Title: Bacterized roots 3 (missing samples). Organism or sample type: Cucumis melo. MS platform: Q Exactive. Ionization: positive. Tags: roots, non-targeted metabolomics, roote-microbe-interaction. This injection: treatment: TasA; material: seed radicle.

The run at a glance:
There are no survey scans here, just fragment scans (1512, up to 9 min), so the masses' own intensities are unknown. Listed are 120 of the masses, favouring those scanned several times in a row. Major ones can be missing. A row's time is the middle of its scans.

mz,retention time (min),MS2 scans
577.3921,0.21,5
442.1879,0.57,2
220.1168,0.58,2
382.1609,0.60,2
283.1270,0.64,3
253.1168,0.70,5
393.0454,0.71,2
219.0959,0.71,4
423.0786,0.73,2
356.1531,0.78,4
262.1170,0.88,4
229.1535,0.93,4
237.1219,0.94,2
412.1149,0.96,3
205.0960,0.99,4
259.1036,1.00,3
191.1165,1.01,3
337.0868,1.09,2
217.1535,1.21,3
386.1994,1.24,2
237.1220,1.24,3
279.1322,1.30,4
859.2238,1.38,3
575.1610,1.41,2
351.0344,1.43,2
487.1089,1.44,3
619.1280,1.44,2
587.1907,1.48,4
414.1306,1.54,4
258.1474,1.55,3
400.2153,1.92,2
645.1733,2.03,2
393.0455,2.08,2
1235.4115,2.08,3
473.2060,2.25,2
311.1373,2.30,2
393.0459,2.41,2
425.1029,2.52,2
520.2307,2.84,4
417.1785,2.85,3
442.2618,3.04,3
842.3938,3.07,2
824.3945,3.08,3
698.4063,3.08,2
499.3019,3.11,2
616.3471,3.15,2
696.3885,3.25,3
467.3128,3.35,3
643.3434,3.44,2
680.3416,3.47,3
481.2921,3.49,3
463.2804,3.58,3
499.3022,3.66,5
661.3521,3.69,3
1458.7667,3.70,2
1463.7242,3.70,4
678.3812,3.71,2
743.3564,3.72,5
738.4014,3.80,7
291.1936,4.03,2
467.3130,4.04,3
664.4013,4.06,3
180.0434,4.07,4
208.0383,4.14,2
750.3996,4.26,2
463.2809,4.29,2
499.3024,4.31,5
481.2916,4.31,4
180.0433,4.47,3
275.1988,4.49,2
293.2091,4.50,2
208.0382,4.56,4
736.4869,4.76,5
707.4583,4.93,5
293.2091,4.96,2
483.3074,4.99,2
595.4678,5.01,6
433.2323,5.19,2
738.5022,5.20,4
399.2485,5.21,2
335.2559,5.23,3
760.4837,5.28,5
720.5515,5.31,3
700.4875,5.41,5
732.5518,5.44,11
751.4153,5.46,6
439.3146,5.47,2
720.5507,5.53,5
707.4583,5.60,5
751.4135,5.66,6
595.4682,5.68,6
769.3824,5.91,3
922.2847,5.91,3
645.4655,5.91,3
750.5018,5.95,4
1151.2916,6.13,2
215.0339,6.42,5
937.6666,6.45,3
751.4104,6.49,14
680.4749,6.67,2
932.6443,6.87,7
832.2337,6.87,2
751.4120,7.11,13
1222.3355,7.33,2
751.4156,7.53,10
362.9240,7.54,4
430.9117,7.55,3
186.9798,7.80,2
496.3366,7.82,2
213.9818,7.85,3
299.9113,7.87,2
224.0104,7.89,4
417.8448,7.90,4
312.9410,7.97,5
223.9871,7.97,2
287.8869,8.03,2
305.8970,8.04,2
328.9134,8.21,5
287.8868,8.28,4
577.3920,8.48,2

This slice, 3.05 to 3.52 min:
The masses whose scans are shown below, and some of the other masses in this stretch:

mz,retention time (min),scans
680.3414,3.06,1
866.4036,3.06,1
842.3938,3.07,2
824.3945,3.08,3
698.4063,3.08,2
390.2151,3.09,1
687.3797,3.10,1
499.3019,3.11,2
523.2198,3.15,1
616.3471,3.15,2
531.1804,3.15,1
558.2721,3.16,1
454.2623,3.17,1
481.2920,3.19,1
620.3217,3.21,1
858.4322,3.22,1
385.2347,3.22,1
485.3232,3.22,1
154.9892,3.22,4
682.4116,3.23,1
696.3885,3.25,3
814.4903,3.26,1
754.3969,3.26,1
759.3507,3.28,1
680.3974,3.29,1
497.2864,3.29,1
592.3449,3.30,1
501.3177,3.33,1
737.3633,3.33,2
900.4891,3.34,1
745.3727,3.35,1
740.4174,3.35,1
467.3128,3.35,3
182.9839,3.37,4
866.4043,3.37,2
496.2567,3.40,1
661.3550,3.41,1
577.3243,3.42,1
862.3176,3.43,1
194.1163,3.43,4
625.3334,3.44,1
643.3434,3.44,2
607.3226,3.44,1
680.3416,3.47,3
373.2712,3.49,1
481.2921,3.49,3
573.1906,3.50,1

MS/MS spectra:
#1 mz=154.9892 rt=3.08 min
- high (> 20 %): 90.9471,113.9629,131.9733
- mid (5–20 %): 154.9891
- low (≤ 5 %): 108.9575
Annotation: Reads as inorganic or metal-containing ion.

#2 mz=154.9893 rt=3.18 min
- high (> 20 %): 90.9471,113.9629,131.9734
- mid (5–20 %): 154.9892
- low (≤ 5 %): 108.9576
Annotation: Reads as inorganic or metal-containing ion.

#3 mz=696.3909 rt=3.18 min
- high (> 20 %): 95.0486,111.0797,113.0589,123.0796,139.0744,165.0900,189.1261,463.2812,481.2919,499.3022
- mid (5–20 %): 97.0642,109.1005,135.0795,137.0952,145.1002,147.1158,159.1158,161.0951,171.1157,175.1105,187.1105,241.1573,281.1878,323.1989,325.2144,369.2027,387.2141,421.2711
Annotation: Formula C36H54O12, ion [M+NH4]+. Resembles arvenin III (OCC1OC(OC2CC3C(=CCC4C3(C)C(=O)CC3(C)C(C(C)(O)C(=O)C=CC(C)(C)O)C(O)CC43C)C(C)(C)C2=O)C(O)C(O)C1O) but not peak for peak; possibly an isomer. Belongs to Lipids and lipid-like molecules / Steroids and steroid derivatives.
Peak formulas, by exact mass:
- 95.0486 C6H7O+
- 97.0642 C6H9O+
- 109.1005 C8H13+
- 111.0797 C7H11O+
- 113.0589 C6H9O2+
- 123.0796 C8H11O+
- 135.0795 C9H11O+
- 137.0952 C9H13O+
- 139.0744 C8H11O2+
- 145.1002 C11H13+
- 147.1158 C11H15+
- 159.1158 C12H15+
- 161.0951 C11H13O+
- 171.1157 C13H15+
- 175.1105 C12H15O+
- 187.1105 C13H15O+
- 189.1261 C13H17O+
- 241.1573 C17H21O+
- 369.2027 C23H29O4+
- 387.2141 C23H31O5+
- 499.3022 C30H43O6+

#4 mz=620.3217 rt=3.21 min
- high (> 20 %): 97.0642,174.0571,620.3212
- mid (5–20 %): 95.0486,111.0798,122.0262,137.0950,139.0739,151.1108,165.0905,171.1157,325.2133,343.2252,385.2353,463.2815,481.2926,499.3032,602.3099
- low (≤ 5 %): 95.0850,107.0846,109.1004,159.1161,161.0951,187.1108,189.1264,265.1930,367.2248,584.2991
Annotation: C33H50NO8S+; most likely C33H49NO8S as [M+H]+. No structure assigned.
Peak formulas, by exact mass:
- 95.0486 C6H7O+
- 95.0850 C7H11+
- 97.0642 C6H9O+
- 107.0846 C8H11+
- 109.1004 C8H13+
- 111.0798 C7H11O+
- 122.0262 C3H8NO2S+
- 137.0950 C9H13O+
- 139.0739 C8H11O2+
- 151.1108 C10H15O+
- 159.1161 C12H15+
- 161.0951 C11H13O+
- 165.0905 C10H13O2+
- 171.1157 C13H15+
- 174.0571 C7H12NO2S+
- 187.1108 C13H15O+
- 189.1264 C13H17O+
- 265.1930 C20H25+
- 325.2133 C22H29O2+
- 343.2252 C22H31O3+
- 367.2248 C24H31O3+
- 385.2353 C24H33O4+
- 463.2815 C30H39O4+
- 481.2926 C30H41O5+
- 499.3032 C30H43O6+
- 584.2991 C33H46NO6S+ (2 H2O lost)
- 602.3099 C33H48NO7S+ (H2O lost)
- 620.3212 C33H50NO8S+ (precursor)

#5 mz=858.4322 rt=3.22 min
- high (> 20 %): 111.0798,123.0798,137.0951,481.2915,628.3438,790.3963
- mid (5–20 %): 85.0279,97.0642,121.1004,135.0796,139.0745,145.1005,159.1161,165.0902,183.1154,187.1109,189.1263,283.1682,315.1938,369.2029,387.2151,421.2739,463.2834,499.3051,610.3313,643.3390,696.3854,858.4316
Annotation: Fragments with one fitting formula: 165.0902 C10H13O2+, 159.1161 C12H15+, 145.1005 C11H13+, 137.0951 C9H13O+, 135.0796 C9H11O+, 123.0798 C8H11O+, 121.1004 C9H13+, 111.0798 C7H11O+, 97.0642 C6H9O+, 85.0279 C4H5O2+.

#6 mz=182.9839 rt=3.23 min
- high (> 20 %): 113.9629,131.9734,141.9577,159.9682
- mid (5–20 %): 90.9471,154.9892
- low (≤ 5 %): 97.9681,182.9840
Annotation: Reads as inorganic or metal-containing ion.

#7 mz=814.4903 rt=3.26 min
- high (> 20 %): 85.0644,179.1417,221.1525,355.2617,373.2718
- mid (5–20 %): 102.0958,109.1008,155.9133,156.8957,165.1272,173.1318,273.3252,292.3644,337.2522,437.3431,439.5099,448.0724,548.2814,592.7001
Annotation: Fragments with one fitting formula: 173.1318 C13H17+, 109.1008 C8H13+, 85.0644 C5H9O+.

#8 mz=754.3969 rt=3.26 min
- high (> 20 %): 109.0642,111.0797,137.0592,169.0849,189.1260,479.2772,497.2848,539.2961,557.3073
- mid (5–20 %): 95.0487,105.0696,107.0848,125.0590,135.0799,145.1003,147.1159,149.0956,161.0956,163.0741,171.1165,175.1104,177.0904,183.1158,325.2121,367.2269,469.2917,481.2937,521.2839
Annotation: C38H60NO14+; most likely C38H56O14 as [M+NH4]+. No structure assigned.
Peak formulas, by exact mass:
- 95.0487 C6H7O+
- 105.0696 C8H9+
- 107.0848 C8H11+
- 109.0642 C7H9O+
- 111.0797 C7H11O+
- 125.0590 C7H9O2+
- 135.0799 C9H11O+
- 137.0592 C8H9O2+
- 145.1003 C11H13+
- 147.1159 C11H15+
- 149.0956 C10H13O+
- 161.0956 C11H13O+
- 163.0741 C10H11O2+
- 169.0849 C9H13O3+
- 171.1165 C13H15+
- 175.1104 C12H15O+
- 177.0904 C11H13O2+
- 183.1158 C14H15+
- 189.1260 C13H17O+
- 469.2917 C29H41O5+
- 557.3073 C32H45O8+

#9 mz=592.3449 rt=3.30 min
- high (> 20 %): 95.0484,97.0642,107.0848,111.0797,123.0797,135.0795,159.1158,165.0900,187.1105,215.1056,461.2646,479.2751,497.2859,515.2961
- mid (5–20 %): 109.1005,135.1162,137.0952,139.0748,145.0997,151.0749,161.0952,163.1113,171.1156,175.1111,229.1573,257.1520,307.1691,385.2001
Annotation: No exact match. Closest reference: Cucurbitacin q1, CC(=O)OC(C)(C)C=CC(=O)C(C)(O)C1C(O)CC2(C)C3CC=C4C(CC(O)C(O)C4(C)C)C3(C)C(=O)CC12C ([M+NH4]+ 578.3687), shifted by +13.9793 (+O -H2). (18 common, 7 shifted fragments) That gives C32H46O9 ([M+NH4]+). The scaffold is a hypothesis.
Peak formulas, by exact mass:
- 95.0484 C6H7O+
- 97.0642 C6H9O+
- 107.0848 C8H11+
- 109.1005 C8H13+
- 111.0797 C7H11O+
- 123.0797 C8H11O+
- 135.0795 C9H11O+
- 137.0952 C9H13O+
- 139.0748 C8H11O2+
- 145.0997 C11H13+
- 151.0749 C9H11O2+
- 159.1158 C12H15+
- 161.0952 C11H13O+
- 165.0900 C10H13O2+
- 171.1156 C13H15+
- 187.1105 C13H15O+
- 461.2646 C30H37O4+
- 479.2751 C30H39O5+
- 497.2859 C30H41O6+
- 515.2961 C30H43O7+ (C2H7NO2 lost)

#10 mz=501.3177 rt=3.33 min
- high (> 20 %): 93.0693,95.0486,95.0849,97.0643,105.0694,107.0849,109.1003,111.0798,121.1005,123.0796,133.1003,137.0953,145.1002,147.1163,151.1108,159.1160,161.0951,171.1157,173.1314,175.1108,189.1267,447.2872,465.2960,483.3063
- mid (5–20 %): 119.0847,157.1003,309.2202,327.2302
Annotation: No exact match. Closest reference: Cucurbitacin D, CC(C)(O)C=CC(=O)C(C)(O)C1C(O)CC2(C)C3CC=C4C(CC(O)C(=O)C4(C)C)C3(C)C(=O)CC12C ([M+H]+ 517.3160), shifted by -15.9949 (-O). (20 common, 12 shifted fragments) Likely C30H44O6, observed as [M+H]+. The link is tentative.
Peak formulas, by exact mass:
- 93.0693 C7H9+
- 95.0486 C6H7O+
- 95.0849 C7H11+
- 97.0643 C6H9O+
- 105.0694 C8H9+
- 107.0849 C8H11+
- 109.1003 C8H13+
- 111.0798 C7H11O+
- 119.0847 C9H11+
- 121.1005 C9H13+
- 123.0796 C8H11O+
- 133.1003 C10H13+
- 137.0953 C9H13O+
- 145.1002 C11H13+
- 147.1163 C11H15+
- 151.1108 C10H15O+
- 157.1003 C12H13+
- 159.1160 C12H15+
- 161.0951 C11H13O+
- 171.1157 C13H15+
- 173.1314 C13H17+
- 175.1108 C12H15O+
- 189.1267 C13H17O+
- 447.2872 C30H39O3+ (3 H2O lost)
- 465.2960 C30H41O4+ (2 H2O lost)
- 483.3063 C30H43O5+ (H2O lost)

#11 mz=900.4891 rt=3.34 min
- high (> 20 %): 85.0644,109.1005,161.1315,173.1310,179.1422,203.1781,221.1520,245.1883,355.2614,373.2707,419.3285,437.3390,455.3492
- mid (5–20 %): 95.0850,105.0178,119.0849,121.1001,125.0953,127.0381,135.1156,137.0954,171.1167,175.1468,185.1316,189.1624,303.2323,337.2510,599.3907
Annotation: C45H74NO17+; most likely C45H70O17 as [M+NH4]+. No structure assigned.
Peak formulas, by exact mass:
- 85.0644 C5H9O+
- 95.0850 C7H11+
- 105.0178 C3H5O4+
- 109.1005 C8H13+
- 119.0849 C9H11+
- 121.1001 C9H13+
- 125.0953 C8H13O+
- 127.0381 C6H7O3+
- 135.1156 C10H15+
- 137.0954 C9H13O+
- 161.1315 C12H17+
- 171.1167 C13H15+
- 173.1310 C13H17+
- 175.1468 C13H19+
- 179.1422 C12H19O+
- 185.1316 C14H17+
- 189.1624 C14H21+
- 203.1781 C15H23+
- 221.1520 C14H21O2+
- 245.1883 C17H25O+
- 337.2510 C24H33O+
- 355.2614 C24H35O2+
- 373.2707 C24H37O3+
- 419.3285 C30H43O+
- 437.3390 C30H45O2+
- 455.3492 C30H47O3+
- 599.3907 C36H55O7+

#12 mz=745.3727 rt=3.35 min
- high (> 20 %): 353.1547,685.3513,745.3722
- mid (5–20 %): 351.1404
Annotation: Tentatively CC(=O)OC(C)(C)C=CC(=O)C(C)(O)C1C(O)CC2(C)C3CC=C4C(CC(OC5OC(CO)C(O)C(O)C5O)C(O)C4(C)C)C3(C)C(=O)CC12C or a related isomer (C38H58O13, [M+Na]+). Class: Steroids and steroid derivatives.
Possible structures for C38H58O13 [M+Na]+ (probability):
- CC(=O)OC(C)(C)C=CC(=O)C(C)(O)C1C(O)CC2(C)C3CC=C4C(CC(OC5OC(CO)C(O)C(O)C5O)C(O)C4(C)C)C3(C)C(=O)CC12C (0.37)
- CC(=O)OC(C)(C)C=CC(=O)C(C)(O)C1C(O)CC2(C)C3CC=C4C(CC(O)C(OC5OC(CO)C(O)C(O)C5O)C4(C)C)C3(C)C(=O)CC12C (in silico) (0.04)
- none of these (0.59)
Peak formulas, by exact mass:
- 353.1547 C16H26NaO7+
- 685.3513 C36H54NaO11+ (C2H4O2 lost)
- 745.3722 C38H58NaO13+ (precursor)

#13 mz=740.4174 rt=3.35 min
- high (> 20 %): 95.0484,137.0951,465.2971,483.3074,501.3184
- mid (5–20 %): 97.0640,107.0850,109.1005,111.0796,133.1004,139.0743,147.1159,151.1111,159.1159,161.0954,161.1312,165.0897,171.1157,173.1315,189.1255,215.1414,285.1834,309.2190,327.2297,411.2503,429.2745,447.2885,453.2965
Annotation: Comes out with scan 12, and the two masses fit one molecule, C38H58O13, as [M+Na]+ there and [M+NH4]+ here. That would make the ion C38H62NO13+.
Possible structures for C38H58O13 [M+NH4]+ (probability):
- CC(=O)OC(C)(C)C=CC(=O)C(C)(O)C1C(O)CC2(C)C3CC=C4C(CC(OC5OC(CO)C(O)C(O)C5O)C(O)C4(C)C)C3(C)C(=O)CC12C (0.20)
- none of these (0.80)
Peak formulas, by exact mass:
- 95.0484 C6H7O+
- 97.0640 C6H9O+
- 107.0850 C8H11+
- 109.1005 C8H13+
- 111.0796 C7H11O+
- 133.1004 C10H13+
- 137.0951 C9H13O+
- 139.0743 C8H11O2+
- 147.1159 C11H15+
- 151.1111 C10H15O+
- 159.1159 C12H15+
- 161.0954 C11H13O+
- 161.1312 C12H17+
- 165.0897 C10H13O2+
- 171.1157 C13H15+
- 173.1315 C13H17+
- 189.1255 C13H17O+
- 215.1414 C15H19O+
- 285.1834 C19H25O2+
- 309.2190 C22H29O+
- 327.2297 C22H31O2+
- 411.2503 C26H35O4+
- 453.2965 C29H41O4+
- 483.3074 C30H43O5+
- 501.3184 C30H45O6+

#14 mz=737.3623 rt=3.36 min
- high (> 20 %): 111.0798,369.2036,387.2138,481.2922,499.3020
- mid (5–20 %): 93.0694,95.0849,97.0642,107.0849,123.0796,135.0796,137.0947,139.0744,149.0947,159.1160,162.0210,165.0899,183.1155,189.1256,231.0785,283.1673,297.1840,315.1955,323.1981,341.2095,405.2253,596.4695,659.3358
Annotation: Fragments with one fitting formula: 159.1160 C12H15+, 149.0947 C10H13O+, 135.0796 C9H11O+, 123.0796 C8H11O+, 111.0798 C7H11O+, 107.0849 C8H11+, 97.0642 C6H9O+, 95.0849 C7H11+, 93.0694 C7H9+. Formula candidates: C45H53O9+, score 0.08.

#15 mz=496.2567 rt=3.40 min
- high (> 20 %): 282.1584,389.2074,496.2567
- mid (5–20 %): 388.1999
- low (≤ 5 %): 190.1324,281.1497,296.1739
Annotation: Ion formula probably C31H34N3O3+. This ion alone may not settle the call.
Peak formulas, by exact mass:
- 282.1584 C17H20N3O+
- 388.1999 C24H26N3O2+
- 496.2567 C31H34N3O3+ (precursor)

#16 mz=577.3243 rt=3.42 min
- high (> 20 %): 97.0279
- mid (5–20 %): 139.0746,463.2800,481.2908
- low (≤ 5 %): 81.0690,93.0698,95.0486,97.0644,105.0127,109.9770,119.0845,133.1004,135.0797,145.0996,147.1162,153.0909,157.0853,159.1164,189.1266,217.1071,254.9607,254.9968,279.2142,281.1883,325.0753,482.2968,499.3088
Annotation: Fragments with one fitting formula: 139.0746 C8H11O2+, 97.0279 C5H5O2+.

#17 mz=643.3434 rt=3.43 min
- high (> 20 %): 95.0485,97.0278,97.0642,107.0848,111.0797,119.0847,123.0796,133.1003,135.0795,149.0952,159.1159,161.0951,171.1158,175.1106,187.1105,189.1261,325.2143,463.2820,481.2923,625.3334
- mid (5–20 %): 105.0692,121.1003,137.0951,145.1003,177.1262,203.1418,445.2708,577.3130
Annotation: Composition C36H51O10+; not identified further. Class: Steroids and steroid derivatives.
Peak formulas, by exact mass:
- 95.0485 C6H7O+
- 97.0278 C5H5O2+
- 97.0642 C6H9O+
- 105.0692 C8H9+
- 107.0848 C8H11+
- 111.0797 C7H11O+
- 119.0847 C9H11+
- 121.1003 C9H13+
- 123.0796 C8H11O+
- 133.1003 C10H13+
- 135.0795 C9H11O+
- 137.0951 C9H13O+
- 145.1003 C11H13+
- 149.0952 C10H13O+
- 159.1159 C12H15+
- 161.0951 C11H13O+
- 171.1158 C13H15+
- 175.1106 C12H15O+
- 177.1262 C12H17O+
- 187.1105 C13H15O+
- 189.1261 C13H17O+
- 203.1418 C14H19O+
- 325.2143 C22H29O2+
- 445.2708 C30H37O3+
- 463.2820 C30H39O4+
- 481.2923 C30H41O5+
- 577.3130 C35H45O7+
- 625.3334 C36H49O9+ (H2O lost)

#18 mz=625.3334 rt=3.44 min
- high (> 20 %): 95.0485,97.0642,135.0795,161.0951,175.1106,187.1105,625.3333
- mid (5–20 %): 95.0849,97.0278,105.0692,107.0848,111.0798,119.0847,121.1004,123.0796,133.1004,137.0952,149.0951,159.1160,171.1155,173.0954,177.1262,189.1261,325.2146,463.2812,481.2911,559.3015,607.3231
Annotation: Composition C36H49O9+; not identified further.
Peak formulas, by exact mass:
- 95.0485 C6H7O+
- 95.0849 C7H11+
- 97.0278 C5H5O2+
- 97.0642 C6H9O+
- 105.0692 C8H9+
- 107.0848 C8H11+
- 111.0798 C7H11O+
- 119.0847 C9H11+
- 121.1004 C9H13+
- 123.0796 C8H11O+
- 133.1004 C10H13+
- 135.0795 C9H11O+
- 137.0952 C9H13O+
- 149.0951 C10H13O+
- 159.1160 C12H15+
- 161.0951 C11H13O+
- 171.1155 C13H15+
- 173.0954 C12H13O+
- 175.1106 C12H15O+
- 177.1262 C12H17O+
- 187.1105 C13H15O+
- 189.1261 C13H17O+
- 325.2146 C22H29O2+
- 463.2812 C30H39O4+
- 481.2911 C30H41O5+
- 559.3015 C35H43O6+
- 607.3231 C36H47O8+ (H2O lost)
- 625.3333 C36H49O9+ (precursor)

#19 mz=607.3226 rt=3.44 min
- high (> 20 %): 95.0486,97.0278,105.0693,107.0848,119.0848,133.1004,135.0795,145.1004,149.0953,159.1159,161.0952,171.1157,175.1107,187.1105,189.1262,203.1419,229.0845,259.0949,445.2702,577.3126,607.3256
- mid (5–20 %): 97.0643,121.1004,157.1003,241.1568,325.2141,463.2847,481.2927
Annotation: Ion formula probably C36H47O8+. This ion alone may not settle the call.
Peak formulas, by exact mass:
- 95.0486 C6H7O+
- 97.0278 C5H5O2+
- 97.0643 C6H9O+
- 105.0693 C8H9+
- 107.0848 C8H11+
- 119.0848 C9H11+
- 121.1004 C9H13+
- 133.1004 C10H13+
- 135.0795 C9H11O+
- 145.1004 C11H13+
- 149.0953 C10H13O+
- 157.1003 C12H13+
- 159.1159 C12H15+
- 161.0952 C11H13O+
- 171.1157 C13H15+
- 175.1107 C12H15O+
- 187.1105 C13H15O+
- 189.1262 C13H17O+
- 203.1419 C14H19O+
- 229.0845 C14H13O3+
- 241.1568 C17H21O+
- 259.0949 C15H15O4+
- 325.2141 C22H29O2+
- 445.2702 C30H37O3+
- 481.2927 C30H41O5+
- 577.3126 C35H45O7+ (CH2O lost)
- 607.3256 C36H47O8+ (precursor)

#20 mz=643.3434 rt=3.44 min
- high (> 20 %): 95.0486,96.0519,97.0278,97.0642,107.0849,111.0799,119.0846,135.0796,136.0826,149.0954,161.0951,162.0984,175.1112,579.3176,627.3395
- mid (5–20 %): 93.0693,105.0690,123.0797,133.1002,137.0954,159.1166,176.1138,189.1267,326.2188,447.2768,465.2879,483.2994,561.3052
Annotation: Ion formula probably C36H51O10+.
Peak formulas, by exact mass:
- 93.0693 C7H9+
- 95.0486 C6H7O+
- 97.0278 C5H5O2+
- 97.0642 C6H9O+
- 105.0690 C8H9+
- 107.0849 C8H11+
- 111.0799 C7H11O+
- 119.0846 C9H11+
- 123.0797 C8H11O+
- 133.1002 C10H13+
- 135.0796 C9H11O+
- 137.0954 C9H13O+
- 149.0954 C10H13O+
- 159.1166 C12H15+
- 161.0951 C11H13O+
- 175.1112 C12H15O+
- 189.1267 C13H17O+

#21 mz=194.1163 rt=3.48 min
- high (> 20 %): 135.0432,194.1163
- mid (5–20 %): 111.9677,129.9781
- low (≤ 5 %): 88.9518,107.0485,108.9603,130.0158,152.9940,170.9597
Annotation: Composition C11H16NO2+; not identified further.
Possible structures for C11H16NO2 [M]+ (probability):
- (4-carboxyphenyl)methyl-trimethylazanium, C[N+](C)(C)Cc1ccc(C(=O)O)cc1 (0.37)
- none of these (0.63)
Peak formulas, by exact mass:
- 107.0485 C7H7O+ (C4H9NO lost)
- 135.0432 C8H7O2+ (C3H9N lost)
- 194.1163 C11H16NO2+ (precursor)

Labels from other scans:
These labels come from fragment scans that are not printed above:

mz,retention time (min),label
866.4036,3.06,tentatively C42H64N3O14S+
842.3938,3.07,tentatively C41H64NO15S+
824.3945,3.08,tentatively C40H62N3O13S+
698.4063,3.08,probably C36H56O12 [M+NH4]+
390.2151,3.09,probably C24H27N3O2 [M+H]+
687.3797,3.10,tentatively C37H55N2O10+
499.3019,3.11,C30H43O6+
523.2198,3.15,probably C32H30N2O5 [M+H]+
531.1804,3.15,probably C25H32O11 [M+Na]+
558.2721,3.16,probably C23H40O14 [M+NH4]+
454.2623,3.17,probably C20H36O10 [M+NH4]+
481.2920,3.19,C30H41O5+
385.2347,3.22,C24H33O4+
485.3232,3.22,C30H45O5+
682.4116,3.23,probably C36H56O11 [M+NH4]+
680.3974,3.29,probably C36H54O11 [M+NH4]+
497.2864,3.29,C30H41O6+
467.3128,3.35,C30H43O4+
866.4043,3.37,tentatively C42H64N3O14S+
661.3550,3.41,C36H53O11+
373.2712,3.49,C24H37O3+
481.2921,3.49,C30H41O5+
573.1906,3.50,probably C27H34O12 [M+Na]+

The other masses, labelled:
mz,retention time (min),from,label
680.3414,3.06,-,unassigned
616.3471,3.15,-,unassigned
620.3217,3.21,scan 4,probably C33H49NO8S [M+H]+
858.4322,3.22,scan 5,unassigned
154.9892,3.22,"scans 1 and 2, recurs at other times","probably an inorganic or metal-containing ion (perhaps background, or a peak's tail)"
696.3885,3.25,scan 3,"tentatively arvenin III or an isomer, C36H54O12 [M+NH4]+"
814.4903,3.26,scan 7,unassigned
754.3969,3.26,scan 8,probably C38H56O14 [M+NH4]+
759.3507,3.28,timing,probably [M+Na]+ of the molecule that gives 754.3969 (C38H56O14)
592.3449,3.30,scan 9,probably C32H46O9 [M+NH4]+
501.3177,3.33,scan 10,probably C30H44O6 [M+H]+
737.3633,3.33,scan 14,unassigned
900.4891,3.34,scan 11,probably C45H70O17 [M+NH4]+
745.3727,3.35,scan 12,"tentatively CC(=O)OC(C)(C)C=CC(=O)C(C)(O)C1C(O)CC2(C)C3CC=C4C(CC(OC5OC(CO)C(O)C(O)C5O)C(O)C4(C)C)C3(C)C(=O)CC12C or an isomer, C38H58O13 [M+Na]+"
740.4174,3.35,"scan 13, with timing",probably [M+NH4]+ of the molecule that gives 745.3727 (C38H58O13)
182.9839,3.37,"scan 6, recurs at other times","probably an inorganic or metal-containing ion (perhaps background, or a peak's tail)"
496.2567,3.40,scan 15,tentatively C31H34N3O3+
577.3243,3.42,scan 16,unassigned
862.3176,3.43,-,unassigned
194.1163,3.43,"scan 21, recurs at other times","C11H16NO2+ (perhaps background, or a peak's tail)"
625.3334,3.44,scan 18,C36H49O9+
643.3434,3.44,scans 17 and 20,C36H51O10+
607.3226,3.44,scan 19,tentatively C36H47O8+
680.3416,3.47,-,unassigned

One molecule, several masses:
- At 3.26 min, 2 masses probably come from one molecule, C38H56O14: 754.3969 [M+NH4]+ and 759.3507 [M+Na]+.
- At 3.35 min, 2 masses probably come from one molecule, tentatively CC(=O)OC(C)(C)C=CC(=O)C(C)(O)C1C(O)CC2(C)C3CC=C4C(CC(OC5OC(CO)C(O)C(O)C5O)C(O)C4(C)C)C3(C)C(=O)CC12C or an isomer (C38H58O13): 745.3727 [M+Na]+ and 740.4174 [M+NH4]+.